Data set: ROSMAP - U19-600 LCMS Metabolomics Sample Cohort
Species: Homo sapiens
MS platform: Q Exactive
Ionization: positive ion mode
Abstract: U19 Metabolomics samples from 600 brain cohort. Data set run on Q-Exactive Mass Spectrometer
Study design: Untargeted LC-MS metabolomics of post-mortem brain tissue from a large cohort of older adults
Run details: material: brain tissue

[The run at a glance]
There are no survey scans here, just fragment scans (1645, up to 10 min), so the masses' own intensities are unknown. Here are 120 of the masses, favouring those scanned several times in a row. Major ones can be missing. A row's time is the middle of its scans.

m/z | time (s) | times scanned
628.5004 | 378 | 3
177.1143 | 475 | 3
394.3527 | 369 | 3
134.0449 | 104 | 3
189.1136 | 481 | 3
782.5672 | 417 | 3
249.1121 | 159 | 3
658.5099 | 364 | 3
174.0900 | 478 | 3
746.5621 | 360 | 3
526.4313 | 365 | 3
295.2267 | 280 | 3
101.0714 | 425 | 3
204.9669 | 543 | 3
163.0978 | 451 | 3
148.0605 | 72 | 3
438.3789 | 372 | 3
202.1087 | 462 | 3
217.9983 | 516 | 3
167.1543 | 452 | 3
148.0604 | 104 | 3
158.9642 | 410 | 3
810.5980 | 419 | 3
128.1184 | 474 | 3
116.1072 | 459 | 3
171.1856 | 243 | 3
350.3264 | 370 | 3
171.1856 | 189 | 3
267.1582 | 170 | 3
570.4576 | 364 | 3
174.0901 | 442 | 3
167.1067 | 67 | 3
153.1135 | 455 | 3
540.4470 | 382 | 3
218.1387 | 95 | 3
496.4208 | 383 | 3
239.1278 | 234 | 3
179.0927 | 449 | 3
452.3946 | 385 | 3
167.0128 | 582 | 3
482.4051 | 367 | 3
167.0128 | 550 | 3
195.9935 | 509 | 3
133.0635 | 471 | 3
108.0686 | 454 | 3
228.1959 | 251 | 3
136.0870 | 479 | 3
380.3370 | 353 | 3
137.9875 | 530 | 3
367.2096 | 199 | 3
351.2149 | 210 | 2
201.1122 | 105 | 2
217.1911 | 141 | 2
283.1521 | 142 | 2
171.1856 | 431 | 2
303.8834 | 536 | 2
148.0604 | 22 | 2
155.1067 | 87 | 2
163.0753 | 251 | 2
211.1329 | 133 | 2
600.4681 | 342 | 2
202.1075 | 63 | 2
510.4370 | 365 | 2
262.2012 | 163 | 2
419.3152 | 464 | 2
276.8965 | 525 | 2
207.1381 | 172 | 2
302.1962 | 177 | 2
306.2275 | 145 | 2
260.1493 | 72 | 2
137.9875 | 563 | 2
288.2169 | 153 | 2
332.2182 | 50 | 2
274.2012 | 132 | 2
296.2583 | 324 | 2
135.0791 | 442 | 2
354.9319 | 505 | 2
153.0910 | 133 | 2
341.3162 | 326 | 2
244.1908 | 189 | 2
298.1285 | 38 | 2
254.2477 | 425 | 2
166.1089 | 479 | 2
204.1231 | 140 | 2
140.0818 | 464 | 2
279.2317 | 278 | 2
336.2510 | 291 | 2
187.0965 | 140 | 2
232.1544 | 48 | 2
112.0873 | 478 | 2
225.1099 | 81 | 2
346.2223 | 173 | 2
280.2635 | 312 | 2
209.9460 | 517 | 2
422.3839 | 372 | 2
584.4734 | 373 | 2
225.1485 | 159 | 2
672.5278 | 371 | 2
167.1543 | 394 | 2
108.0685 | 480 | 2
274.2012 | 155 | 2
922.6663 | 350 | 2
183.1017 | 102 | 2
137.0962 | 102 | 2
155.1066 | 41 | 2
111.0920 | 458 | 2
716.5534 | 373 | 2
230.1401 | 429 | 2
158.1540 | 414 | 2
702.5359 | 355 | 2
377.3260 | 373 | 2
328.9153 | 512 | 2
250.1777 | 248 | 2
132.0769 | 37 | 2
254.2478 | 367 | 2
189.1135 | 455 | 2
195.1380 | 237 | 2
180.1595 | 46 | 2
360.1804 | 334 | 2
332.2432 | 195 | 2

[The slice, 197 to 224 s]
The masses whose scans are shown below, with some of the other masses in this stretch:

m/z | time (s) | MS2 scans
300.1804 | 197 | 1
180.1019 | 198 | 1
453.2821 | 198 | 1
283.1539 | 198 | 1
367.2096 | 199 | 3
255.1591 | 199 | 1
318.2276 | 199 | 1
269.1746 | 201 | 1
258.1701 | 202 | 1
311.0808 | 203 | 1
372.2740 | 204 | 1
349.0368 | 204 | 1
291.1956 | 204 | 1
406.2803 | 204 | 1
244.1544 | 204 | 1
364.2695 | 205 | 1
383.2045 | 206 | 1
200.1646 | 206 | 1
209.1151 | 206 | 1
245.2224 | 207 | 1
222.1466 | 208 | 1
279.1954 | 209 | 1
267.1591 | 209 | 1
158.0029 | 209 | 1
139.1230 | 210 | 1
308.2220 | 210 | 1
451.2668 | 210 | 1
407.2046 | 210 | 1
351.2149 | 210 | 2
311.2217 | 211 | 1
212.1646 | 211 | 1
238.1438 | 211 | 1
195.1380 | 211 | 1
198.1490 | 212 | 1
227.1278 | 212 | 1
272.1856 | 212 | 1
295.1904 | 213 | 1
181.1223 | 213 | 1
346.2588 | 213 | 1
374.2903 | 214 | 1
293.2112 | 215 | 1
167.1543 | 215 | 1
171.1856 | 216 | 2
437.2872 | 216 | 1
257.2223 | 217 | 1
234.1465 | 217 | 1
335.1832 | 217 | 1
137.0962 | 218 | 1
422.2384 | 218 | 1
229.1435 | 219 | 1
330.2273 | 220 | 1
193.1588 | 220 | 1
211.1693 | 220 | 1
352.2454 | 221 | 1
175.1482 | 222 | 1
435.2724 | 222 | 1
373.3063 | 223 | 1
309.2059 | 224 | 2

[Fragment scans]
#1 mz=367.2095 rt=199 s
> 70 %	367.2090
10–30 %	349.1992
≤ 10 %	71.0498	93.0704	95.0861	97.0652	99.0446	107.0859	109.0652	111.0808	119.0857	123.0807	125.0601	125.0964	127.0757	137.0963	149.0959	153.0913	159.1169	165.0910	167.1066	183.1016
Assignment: Best ion formula, uncertain: C18H32NaO6+. A better scan would help confirm this.
Fragment ions: m/z 367.2090 C18H32NaO6+ (precursor) | m/z 349.1992 C18H30NaO5+ | m/z 183.1016 C10H15O3+ | m/z 167.1066 C10H15O2+ | m/z 165.0910 C10H13O2+ | m/z 159.1169 C12H15+ | m/z 153.0913 C9H13O2+ | m/z 149.0959 C10H13O+ | m/z 137.0963 C9H13O+ | m/z 127.0757 C7H11O2+ | m/z 125.0964 C8H13O+ | m/z 125.0601 C7H9O2+ | m/z 123.0807 C8H11O+ | m/z 119.0857 C9H11+ | m/z 111.0808 C7H11O+ | m/z 109.0652 C7H9O+ | m/z 107.0859 C8H11+ | m/z 99.0446 C5H7O2+ | m/z 97.0652 C6H9O+ | m/z 95.0861 C7H11+ | m/z 93.0704 C7H9+ | m/z 71.0498 C4H7O+

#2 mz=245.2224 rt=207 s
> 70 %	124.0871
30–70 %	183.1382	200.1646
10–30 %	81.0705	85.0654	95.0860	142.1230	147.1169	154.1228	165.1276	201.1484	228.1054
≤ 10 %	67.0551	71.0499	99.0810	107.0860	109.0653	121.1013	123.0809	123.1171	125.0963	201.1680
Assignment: Losses from the precursor: C2H7N to 200.1646. By mass alone: 142.1230 C8H16NO+, 123.1171 C9H15+, 99.0810 C6H11O+, 85.0654 C5H9O+.

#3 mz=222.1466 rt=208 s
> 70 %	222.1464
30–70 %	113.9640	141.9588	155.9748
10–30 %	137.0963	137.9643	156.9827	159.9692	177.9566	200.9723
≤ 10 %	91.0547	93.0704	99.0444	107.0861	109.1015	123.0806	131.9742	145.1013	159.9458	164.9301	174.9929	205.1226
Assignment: Likely inorganic or metal-containing ion. A better scan would help confirm this.

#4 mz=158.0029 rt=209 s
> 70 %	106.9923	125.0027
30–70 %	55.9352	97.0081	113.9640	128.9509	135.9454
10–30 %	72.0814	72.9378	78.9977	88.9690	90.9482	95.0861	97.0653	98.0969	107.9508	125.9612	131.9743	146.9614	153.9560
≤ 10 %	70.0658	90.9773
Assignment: Unknown.

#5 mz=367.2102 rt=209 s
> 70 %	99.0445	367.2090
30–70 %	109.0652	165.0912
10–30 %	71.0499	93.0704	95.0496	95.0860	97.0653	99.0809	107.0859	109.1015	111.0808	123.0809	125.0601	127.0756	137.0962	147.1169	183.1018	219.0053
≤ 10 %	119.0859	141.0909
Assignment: By mass alone: 147.1169 C11H15+, 137.0962 C9H13O+, 127.0756 C7H11O2+, 125.0601 C7H9O2+, 123.0809 C8H11O+, 119.0859 C9H11+, 111.0808 C7H11O+, 109.1015 C8H13+, 109.0652 C7H9O+, 107.0859 C8H11+, 99.0809 C6H11O+, 99.0445 C5H7O2+, 97.0653 C6H9O+, 95.0860 C7H11+, 95.0496 C6H7O+, 93.0704 C7H9+. Candidate ion formulas, none certain: C18H32NaO6+ 0.10.

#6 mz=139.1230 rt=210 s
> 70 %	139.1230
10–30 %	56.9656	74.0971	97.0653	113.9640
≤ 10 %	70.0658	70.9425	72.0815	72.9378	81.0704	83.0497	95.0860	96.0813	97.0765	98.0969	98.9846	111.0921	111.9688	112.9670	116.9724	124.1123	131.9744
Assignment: Best ion formula, uncertain: C8H15N2+. This spectrum alone may not be enough to confirm it.

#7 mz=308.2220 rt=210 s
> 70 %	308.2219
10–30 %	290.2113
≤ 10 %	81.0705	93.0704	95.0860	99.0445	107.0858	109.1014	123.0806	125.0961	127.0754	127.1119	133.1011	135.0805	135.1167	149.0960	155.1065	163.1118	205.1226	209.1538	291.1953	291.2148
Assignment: The ion is C18H30NO3+.

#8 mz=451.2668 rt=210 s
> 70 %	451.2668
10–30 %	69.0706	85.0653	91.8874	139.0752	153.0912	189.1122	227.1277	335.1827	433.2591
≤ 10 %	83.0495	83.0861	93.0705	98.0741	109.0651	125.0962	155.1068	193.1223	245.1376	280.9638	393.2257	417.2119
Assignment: Best ion formula, uncertain: C21H35N6O5+. This spectrum alone may not be enough to confirm it.
Fragment ions: m/z 451.2668 C21H35N6O5+ (precursor) | m/z 393.2257 C18H29N6O4+ | m/z 335.1827 C15H23N6O3+ | m/z 227.1277 C12H19O4+ | m/z 193.1223 C12H17O2+ | m/z 189.1122 C9H17O4+ | m/z 155.1068 C9H15O2+ | m/z 153.0912 C9H13O2+ | m/z 139.0752 C8H11O2+ | m/z 125.0962 C8H13O+ | m/z 109.0651 C7H9O+ | m/z 93.0705 C7H9+ | m/z 85.0653 C5H9O+ | m/z 83.0861 C6H11+ | m/z 83.0495 C5H7O+ | m/z 69.0706 C5H9+

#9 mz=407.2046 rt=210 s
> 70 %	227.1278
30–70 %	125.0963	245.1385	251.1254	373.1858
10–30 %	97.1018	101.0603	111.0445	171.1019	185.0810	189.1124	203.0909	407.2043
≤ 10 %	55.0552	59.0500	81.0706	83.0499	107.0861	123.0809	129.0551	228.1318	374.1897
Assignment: Likely formula C20H32O7 ([M+Na]+, ion C20H32NaO7+). A better scan would help confirm this.
Fragment ions: m/z 407.2043 C20H32NaO7+ (precursor) | m/z 251.1254 C12H20NaO4+ | m/z 245.1385 C12H21O5+ | m/z 227.1278 C12H19O4+ | m/z 189.1124 C9H17O4+ | m/z 185.0810 C9H13O4+ | m/z 171.1019 C9H15O3+ | m/z 129.0551 C6H9O3+ | m/z 125.0963 C8H13O+ | m/z 123.0809 C8H11O+ | m/z 111.0445 C6H7O2+ | m/z 107.0861 C8H11+ | m/z 101.0603 C5H9O2+ | m/z 97.1018 C7H13+ | m/z 83.0499 C5H7O+ | m/z 81.0706 C6H9+ | m/z 59.0500 C3H7O+ | m/z 55.0552 C4H7+

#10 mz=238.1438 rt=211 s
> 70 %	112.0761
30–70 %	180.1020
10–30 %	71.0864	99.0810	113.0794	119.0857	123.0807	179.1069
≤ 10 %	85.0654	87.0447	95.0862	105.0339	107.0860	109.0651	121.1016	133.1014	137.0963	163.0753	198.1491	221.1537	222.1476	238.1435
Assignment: Best ion formula, uncertain: C13H20NO3+.
Fragment ions: m/z 238.1435 C13H20NO3+ (precursor) | m/z 180.1020 C10H14NO2+ | m/z 179.1069 C11H15O2+ | m/z 163.0753 C10H11O2+ | m/z 137.0963 C9H13O+ | m/z 133.1014 C10H13+ | m/z 123.0807 C8H11O+ | m/z 121.1016 C9H13+ | m/z 119.0857 C9H11+ | m/z 112.0761 C6H10NO+ | m/z 109.0651 C7H9O+ | m/z 107.0860 C8H11+ | m/z 105.0339 C7H5O+ | m/z 99.0810 C6H11O+ | m/z 95.0862 C7H11+ | m/z 87.0447 C4H7O2+ | m/z 85.0654 C5H9O+ | m/z 71.0864 C5H11+

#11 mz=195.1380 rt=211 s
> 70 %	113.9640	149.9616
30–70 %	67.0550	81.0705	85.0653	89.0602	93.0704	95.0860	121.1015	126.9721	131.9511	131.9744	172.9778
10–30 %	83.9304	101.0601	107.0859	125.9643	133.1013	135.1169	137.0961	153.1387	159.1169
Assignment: Likely formula C12H18O2 ([M+H]+, ion C12H19O2+).
Fragment ions: m/z 159.1169 C12H15+ | m/z 137.0961 C9H13O+ | m/z 135.1169 C10H15+ | m/z 133.1013 C10H13+ | m/z 121.1015 C9H13+ | m/z 107.0859 C8H11+ | m/z 101.0601 C5H9O2+ | m/z 95.0860 C7H11+ | m/z 93.0704 C7H9+ | m/z 85.0653 C5H9O+ | m/z 81.0705 C6H9+ | m/z 67.0550 C5H7+

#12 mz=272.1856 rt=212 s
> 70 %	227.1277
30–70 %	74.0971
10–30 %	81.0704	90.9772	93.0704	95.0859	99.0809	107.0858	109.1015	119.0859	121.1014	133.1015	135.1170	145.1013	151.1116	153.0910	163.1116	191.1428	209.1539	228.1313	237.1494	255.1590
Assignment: The ion is C14H26NO4+. A better scan would help confirm this.
Fragment ions: m/z 255.1590 C14H23O4+ | m/z 237.1494 C14H21O3+ | m/z 227.1277 C12H19O4+ | m/z 209.1539 C13H21O2+ | m/z 191.1428 C13H19O+ | m/z 163.1116 C11H15O+ | m/z 153.0910 C9H13O2+ | m/z 151.1116 C10H15O+ | m/z 145.1013 C11H13+ | m/z 135.1170 C10H15+ | m/z 133.1015 C10H13+ | m/z 121.1014 C9H13+ | m/z 119.0859 C9H11+ | m/z 109.1015 C8H13+ | m/z 107.0858 C8H11+ | m/z 99.0809 C6H11O+ | m/z 95.0859 C7H11+ | m/z 93.0704 C7H9+ | m/z 81.0704 C6H9+

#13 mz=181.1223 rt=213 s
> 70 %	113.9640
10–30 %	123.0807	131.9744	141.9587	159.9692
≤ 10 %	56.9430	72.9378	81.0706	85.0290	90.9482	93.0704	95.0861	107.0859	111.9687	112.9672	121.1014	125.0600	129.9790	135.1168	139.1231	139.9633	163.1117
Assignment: The ion is C11H17O2+. This ion alone may not settle the call. Some main peaks are unassigned, so the spectrum may be mixed.

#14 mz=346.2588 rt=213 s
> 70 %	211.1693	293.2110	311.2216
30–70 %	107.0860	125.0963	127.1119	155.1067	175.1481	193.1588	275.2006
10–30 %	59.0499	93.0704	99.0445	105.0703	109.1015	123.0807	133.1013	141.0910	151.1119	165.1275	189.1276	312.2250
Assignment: Likely formula C18H32O5 ([M+NH4]+, ion C18H36NO5+).
Fragment ions: m/z 275.2006 C18H27O2+ | m/z 211.1693 C13H23O2+ | m/z 189.1276 C13H17O+ | m/z 175.1481 C13H19+ | m/z 165.1275 C11H17O+ | m/z 155.1067 C9H15O2+ | m/z 151.1119 C10H15O+ | m/z 141.0910 C8H13O2+ | m/z 133.1013 C10H13+ | m/z 127.1119 C8H15O+ | m/z 125.0963 C8H13O+ | m/z 123.0807 C8H11O+ | m/z 109.1015 C8H13+ | m/z 107.0860 C8H11+ | m/z 105.0703 C8H9+ | m/z 99.0445 C5H7O2+ | m/z 93.0704 C7H9+ | m/z 59.0499 C3H7O+

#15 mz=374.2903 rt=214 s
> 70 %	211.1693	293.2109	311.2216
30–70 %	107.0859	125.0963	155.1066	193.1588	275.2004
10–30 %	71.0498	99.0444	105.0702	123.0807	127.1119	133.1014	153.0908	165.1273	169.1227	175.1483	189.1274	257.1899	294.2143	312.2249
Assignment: Likely formula C20H36O5 ([M+NH4]+, ion C20H40NO5+). A better scan would help confirm this.
Fragment ions: m/z 257.1899 C18H25O+ | m/z 211.1693 C13H23O2+ | m/z 193.1588 C13H21O+ | m/z 189.1274 C13H17O+ | m/z 175.1483 C13H19+ | m/z 169.1227 C10H17O2+ | m/z 165.1273 C11H17O+ | m/z 155.1066 C9H15O2+ | m/z 153.0908 C9H13O2+ | m/z 133.1014 C10H13+ | m/z 127.1119 C8H15O+ | m/z 125.0963 C8H13O+ | m/z 123.0807 C8H11O+ | m/z 107.0859 C8H11+ | m/z 105.0702 C8H9+ | m/z 99.0444 C5H7O2+ | m/z 71.0498 C4H7O+

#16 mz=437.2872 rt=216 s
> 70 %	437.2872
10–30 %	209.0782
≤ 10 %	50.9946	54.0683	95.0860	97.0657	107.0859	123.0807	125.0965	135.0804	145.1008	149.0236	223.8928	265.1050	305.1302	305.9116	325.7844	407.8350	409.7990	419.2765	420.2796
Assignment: By mass alone: 135.0804 C9H11O+, 125.0965 C8H13O+, 123.0807 C8H11O+, 107.0859 C8H11+, 95.0860 C7H11+.

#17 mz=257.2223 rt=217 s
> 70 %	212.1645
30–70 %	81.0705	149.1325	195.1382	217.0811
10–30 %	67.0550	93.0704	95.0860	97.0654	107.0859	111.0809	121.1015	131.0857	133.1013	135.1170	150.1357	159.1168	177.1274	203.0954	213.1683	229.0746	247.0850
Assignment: Best ion formula, uncertain: C14H29N2O2+. This ion alone may not settle the call.
Fragment ions: m/z 212.1645 C12H22NO2+ | m/z 149.1325 C11H17+ | m/z 135.1170 C10H15+ | m/z 133.1013 C10H13+ | m/z 131.0857 C10H11+ | m/z 121.1015 C9H13+ | m/z 111.0809 C7H11O+ | m/z 107.0859 C8H11+ | m/z 97.0654 C6H9O+ | m/z 95.0860 C7H11+ | m/z 93.0704 C7H9+ | m/z 81.0705 C6H9+ | m/z 67.0550 C5H7+

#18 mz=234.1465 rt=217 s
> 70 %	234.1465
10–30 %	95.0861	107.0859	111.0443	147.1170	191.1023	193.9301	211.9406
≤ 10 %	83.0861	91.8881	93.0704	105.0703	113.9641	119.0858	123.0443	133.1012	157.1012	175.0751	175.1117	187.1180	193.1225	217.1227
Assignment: Likely formula C12H21NO2 ([M+Na]+, ion C12H21NNaO2+). This ion alone may not settle the call.
Fragment ions: m/z 234.1465 C12H21NNaO2+ (precursor) | m/z 193.1225 C12H17O2+ | m/z 175.1117 C12H15O+ | m/z 157.1012 C12H13+ | m/z 147.1170 C11H15+ | m/z 133.1012 C10H13+ | m/z 123.0443 C7H7O2+ | m/z 119.0858 C9H11+ | m/z 111.0443 C6H7O2+ | m/z 107.0859 C8H11+ | m/z 105.0703 C8H9+ | m/z 95.0861 C7H11+ | m/z 93.0704 C7H9+ | m/z 83.0861 C6H11+

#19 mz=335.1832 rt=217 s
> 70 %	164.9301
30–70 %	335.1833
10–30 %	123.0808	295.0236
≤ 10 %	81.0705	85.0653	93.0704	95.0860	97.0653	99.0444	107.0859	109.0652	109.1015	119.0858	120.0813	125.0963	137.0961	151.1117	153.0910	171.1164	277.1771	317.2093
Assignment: The ion is C17H28NaO5+. This ion alone may not settle the call. Some main peaks are unassigned, so the spectrum may be mixed.

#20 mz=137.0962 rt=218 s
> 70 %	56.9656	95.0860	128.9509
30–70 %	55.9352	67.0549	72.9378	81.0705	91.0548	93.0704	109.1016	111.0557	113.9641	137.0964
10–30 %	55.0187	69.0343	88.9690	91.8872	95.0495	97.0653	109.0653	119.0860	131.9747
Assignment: Likely formula C9H12O ([M+H]+, ion C9H13O+).

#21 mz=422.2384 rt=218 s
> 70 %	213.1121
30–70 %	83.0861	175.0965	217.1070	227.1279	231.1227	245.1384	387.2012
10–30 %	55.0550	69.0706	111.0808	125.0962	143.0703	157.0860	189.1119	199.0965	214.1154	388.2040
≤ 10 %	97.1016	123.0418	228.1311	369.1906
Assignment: Best ion formula, uncertain: C19H36NO9+.
Fragment ions: m/z 245.1384 C12H21O5+ | m/z 231.1227 C11H19O5+ | m/z 227.1279 C12H19O4+ | m/z 217.1070 C10H17O5+ | m/z 213.1121 C11H17O4+ | m/z 199.0965 C10H15O4+ | m/z 189.1119 C9H17O4+ | m/z 175.0965 C8H15O4+ | m/z 157.0860 C8H13O3+ | m/z 143.0703 C7H11O3+ | m/z 125.0962 C8H13O+ | m/z 111.0808 C7H11O+ | m/z 97.1016 C7H13+ | m/z 83.0861 C6H11+ | m/z 69.0706 C5H9+ | m/z 55.0550 C4H7+

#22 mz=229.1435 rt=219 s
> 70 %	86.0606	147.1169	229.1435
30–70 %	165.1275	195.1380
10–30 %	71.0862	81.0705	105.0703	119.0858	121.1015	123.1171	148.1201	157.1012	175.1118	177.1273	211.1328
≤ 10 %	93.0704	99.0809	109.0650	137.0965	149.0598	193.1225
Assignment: The ion is C12H21O4+.
Fragment ions: m/z 229.1435 C12H21O4+ (precursor) | m/z 211.1328 C12H19O3+ | m/z 193.1225 C12H17O2+ | m/z 175.1118 C12H15O+ | m/z 165.1275 C11H17O+ | m/z 157.1012 C12H13+ | m/z 149.0598 C9H9O2+ | m/z 147.1169 C11H15+ | m/z 137.0965 C9H13O+ | m/z 123.1171 C9H15+ | m/z 121.1015 C9H13+ | m/z 119.0858 C9H11+ | m/z 109.0650 C7H9O+ | m/z 105.0703 C8H9+ | m/z 99.0809 C6H11O+ | m/z 93.0704 C7H9+ | m/z 81.0705 C6H9+ | m/z 71.0862 C5H11+

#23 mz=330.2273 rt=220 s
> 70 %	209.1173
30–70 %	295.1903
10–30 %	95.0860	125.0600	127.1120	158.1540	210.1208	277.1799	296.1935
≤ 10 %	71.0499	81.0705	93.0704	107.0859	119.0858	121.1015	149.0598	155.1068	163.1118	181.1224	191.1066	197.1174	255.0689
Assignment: The ion is C17H32NO5+.
Fragment ions: m/z 295.1903 C17H27O4+ | m/z 277.1799 C17H25O3+ | m/z 197.1174 C11H17O3+ | m/z 181.1224 C11H17O2+ | m/z 163.1118 C11H15O+ | m/z 158.1540 C9H20NO+ | m/z 155.1068 C9H15O2+ | m/z 149.0598 C9H9O2+ | m/z 127.1120 C8H15O+ | m/z 125.0600 C7H9O2+ | m/z 121.1015 C9H13+ | m/z 119.0858 C9H11+ | m/z 107.0859 C8H11+ | m/z 95.0860 C7H11+ | m/z 93.0704 C7H9+ | m/z 81.0705 C6H9+ | m/z 71.0499 C4H7O+

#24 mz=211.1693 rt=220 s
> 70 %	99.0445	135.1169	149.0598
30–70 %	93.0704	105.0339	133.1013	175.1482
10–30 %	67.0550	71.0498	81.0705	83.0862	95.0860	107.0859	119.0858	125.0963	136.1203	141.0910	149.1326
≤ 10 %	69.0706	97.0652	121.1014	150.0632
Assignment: Likely formula C13H22O2 ([M+H]+, ion C13H23O2+).
Fragment ions: m/z 175.1482 C13H19+ | m/z 149.1326 C11H17+ | m/z 141.0910 C8H13O2+ | m/z 135.1169 C10H15+ | m/z 133.1013 C10H13+ | m/z 125.0963 C8H13O+ | m/z 121.1014 C9H13+ | m/z 107.0859 C8H11+ | m/z 99.0445 C5H7O2+ | m/z 97.0652 C6H9O+ | m/z 95.0860 C7H11+ | m/z 93.0704 C7H9+ | m/z 83.0862 C6H11+ | m/z 81.0705 C6H9+ | m/z 71.0498 C4H7O+ | m/z 69.0706 C5H9+ | m/z 67.0550 C5H7+

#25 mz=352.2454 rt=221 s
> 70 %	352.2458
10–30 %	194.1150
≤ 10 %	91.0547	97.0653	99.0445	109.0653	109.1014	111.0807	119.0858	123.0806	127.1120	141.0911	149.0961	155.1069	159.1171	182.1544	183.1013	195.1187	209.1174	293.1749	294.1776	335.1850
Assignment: By mass alone: 155.1069 C9H15O2+, 149.0961 C10H13O+, 141.0911 C8H13O2+, 127.1120 C8H15O+, 123.0806 C8H11O+, 119.0858 C9H11+, 111.0807 C7H11O+, 109.1014 C8H13+, 109.0653 C7H9O+, 99.0445 C5H7O2+, 97.0653 C6H9O+, 91.0547 C7H7+.

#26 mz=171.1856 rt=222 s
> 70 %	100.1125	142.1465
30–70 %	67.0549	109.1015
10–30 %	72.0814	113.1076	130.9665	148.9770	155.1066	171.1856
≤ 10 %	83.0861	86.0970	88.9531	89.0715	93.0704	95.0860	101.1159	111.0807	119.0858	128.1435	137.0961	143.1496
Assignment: Likely formula C10H22N2 ([M+H]+, ion C10H23N2+).
Fragment ions: m/z 171.1856 C10H23N2+ (precursor) | m/z 128.1435 C8H18N+ | m/z 113.1076 C6H13N2+ | m/z 100.1125 C6H14N+ | m/z 86.0970 C5H12N+ | m/z 83.0861 C6H11+ | m/z 72.0814 C4H10N+ | m/z 67.0549 C5H7+

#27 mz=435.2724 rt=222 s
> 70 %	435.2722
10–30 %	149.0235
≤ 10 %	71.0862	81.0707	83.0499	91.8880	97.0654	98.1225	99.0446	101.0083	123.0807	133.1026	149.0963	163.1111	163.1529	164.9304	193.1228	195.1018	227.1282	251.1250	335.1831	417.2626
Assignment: Losses from the precursor: H2O to 417.2626. By mass alone: 149.0963 C10H13O+, 149.0235 C8H5O3+, 123.0807 C8H11O+, 99.0446 C5H7O2+, 97.0654 C6H9O+.

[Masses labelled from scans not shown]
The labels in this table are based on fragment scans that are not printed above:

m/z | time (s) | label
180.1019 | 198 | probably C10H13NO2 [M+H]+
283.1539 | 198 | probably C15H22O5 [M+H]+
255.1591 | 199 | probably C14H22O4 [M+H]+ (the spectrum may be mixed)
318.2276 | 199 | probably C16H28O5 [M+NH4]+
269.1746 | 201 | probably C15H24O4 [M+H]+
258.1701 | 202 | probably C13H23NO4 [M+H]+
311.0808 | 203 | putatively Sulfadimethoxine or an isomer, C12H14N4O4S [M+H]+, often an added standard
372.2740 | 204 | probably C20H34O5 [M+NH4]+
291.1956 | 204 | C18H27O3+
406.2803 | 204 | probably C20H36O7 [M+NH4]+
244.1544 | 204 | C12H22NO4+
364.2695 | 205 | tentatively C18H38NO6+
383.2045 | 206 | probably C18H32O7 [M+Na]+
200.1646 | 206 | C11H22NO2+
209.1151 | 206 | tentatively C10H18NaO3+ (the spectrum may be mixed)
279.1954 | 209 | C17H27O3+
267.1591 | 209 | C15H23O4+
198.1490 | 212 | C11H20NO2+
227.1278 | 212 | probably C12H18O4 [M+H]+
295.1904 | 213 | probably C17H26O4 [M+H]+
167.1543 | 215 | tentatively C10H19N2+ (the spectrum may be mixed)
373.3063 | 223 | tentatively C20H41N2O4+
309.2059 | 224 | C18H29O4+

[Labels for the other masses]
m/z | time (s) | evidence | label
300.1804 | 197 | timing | probably [M+NH4]+ of the molecule that gives 283.1539 (C15H22O5)
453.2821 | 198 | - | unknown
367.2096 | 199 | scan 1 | tentatively C18H32NaO6+
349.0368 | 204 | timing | probably [M+K]+ of the molecule that gives 311.0808 (putatively Sulfadimethoxine or an isomer), often an added standard
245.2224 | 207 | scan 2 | unknown
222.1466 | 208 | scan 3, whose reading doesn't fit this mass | unknown
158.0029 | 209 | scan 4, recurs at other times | unknown (perhaps background, or a peak's tail)
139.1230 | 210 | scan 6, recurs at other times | tentatively C8H15N2+ (perhaps background, or a peak's tail)
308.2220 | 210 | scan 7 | probably C18H30NO3+
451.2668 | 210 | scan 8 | tentatively C21H35N6O5+
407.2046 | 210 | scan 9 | probably C20H32O7 [M+Na]+
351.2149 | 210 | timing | probably [M+Na]+ of the molecule that gives 346.2588 (C18H32O5)
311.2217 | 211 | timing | probably [M+H-H2O]+ of the molecule that gives 346.2588 (C18H32O5)
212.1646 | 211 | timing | probably [M+NH4]+ of the molecule that gives 195.1380 (C12H18O2)
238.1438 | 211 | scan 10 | tentatively C13H20NO3+
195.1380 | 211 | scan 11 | probably C12H18O2 [M+H]+
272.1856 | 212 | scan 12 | probably C14H26NO4+
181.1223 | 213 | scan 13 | probably C11H17O2+ (the spectrum may be mixed)
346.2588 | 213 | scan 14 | probably C18H32O5 [M+NH4]+
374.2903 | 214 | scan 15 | probably C20H36O5 [M+NH4]+
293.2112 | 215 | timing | probably [M+H-2H2O]+ of the molecule that gives 346.2588 (C18H32O5)
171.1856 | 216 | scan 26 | probably C10H22N2 [M+H]+
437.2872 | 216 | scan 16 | unknown
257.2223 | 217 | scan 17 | tentatively C14H29N2O2+
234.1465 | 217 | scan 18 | probably C12H21NO2 [M+Na]+
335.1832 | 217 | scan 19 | probably C17H28NaO5+ (the spectrum may be mixed)
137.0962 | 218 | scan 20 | probably C9H12O [M+H]+
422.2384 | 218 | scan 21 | tentatively C19H36NO9+
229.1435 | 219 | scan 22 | C12H21O4+
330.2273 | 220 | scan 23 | C17H32NO5+
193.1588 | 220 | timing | probably [M+H-H2O]+ of the molecule that gives 211.1693 (C13H22O2)
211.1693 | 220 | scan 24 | probably C13H22O2 [M+H]+
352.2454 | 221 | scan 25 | unknown
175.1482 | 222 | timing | probably [M+H-2H2O]+ of the molecule that gives 211.1693 (C13H22O2)
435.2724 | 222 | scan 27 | unknown

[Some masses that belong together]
- At 198 s, 2 masses probably come from one molecule, C15H22O5: 283.1539 [M+H]+ and 300.1804 [M+NH4]+.
- At 203 s, 2 masses probably come from one molecule, putatively Sulfadimethoxine or an isomer (C12H14N4O4S), often an added standard: 311.0808 [M+H]+ and 349.0368 [M+K]+.
- At 211 s, 2 masses probably come from one molecule, C12H18O2: 195.1380 [M+H]+ and 212.1646 [M+NH4]+.
- At 213 s, 4 masses probably come from one molecule, C18H32O5: 346.2588 [M+NH4]+, 351.2149 [M+Na]+, 311.2217 [M+H-H2O]+ and 293.2112 [M+H-2H2O]+.
- At 220 s, 3 masses probably come from one molecule, C13H22O2: 211.1693 [M+H]+, 193.1588 [M+H-H2O]+ and 175.1482 [M+H-2H2O]+.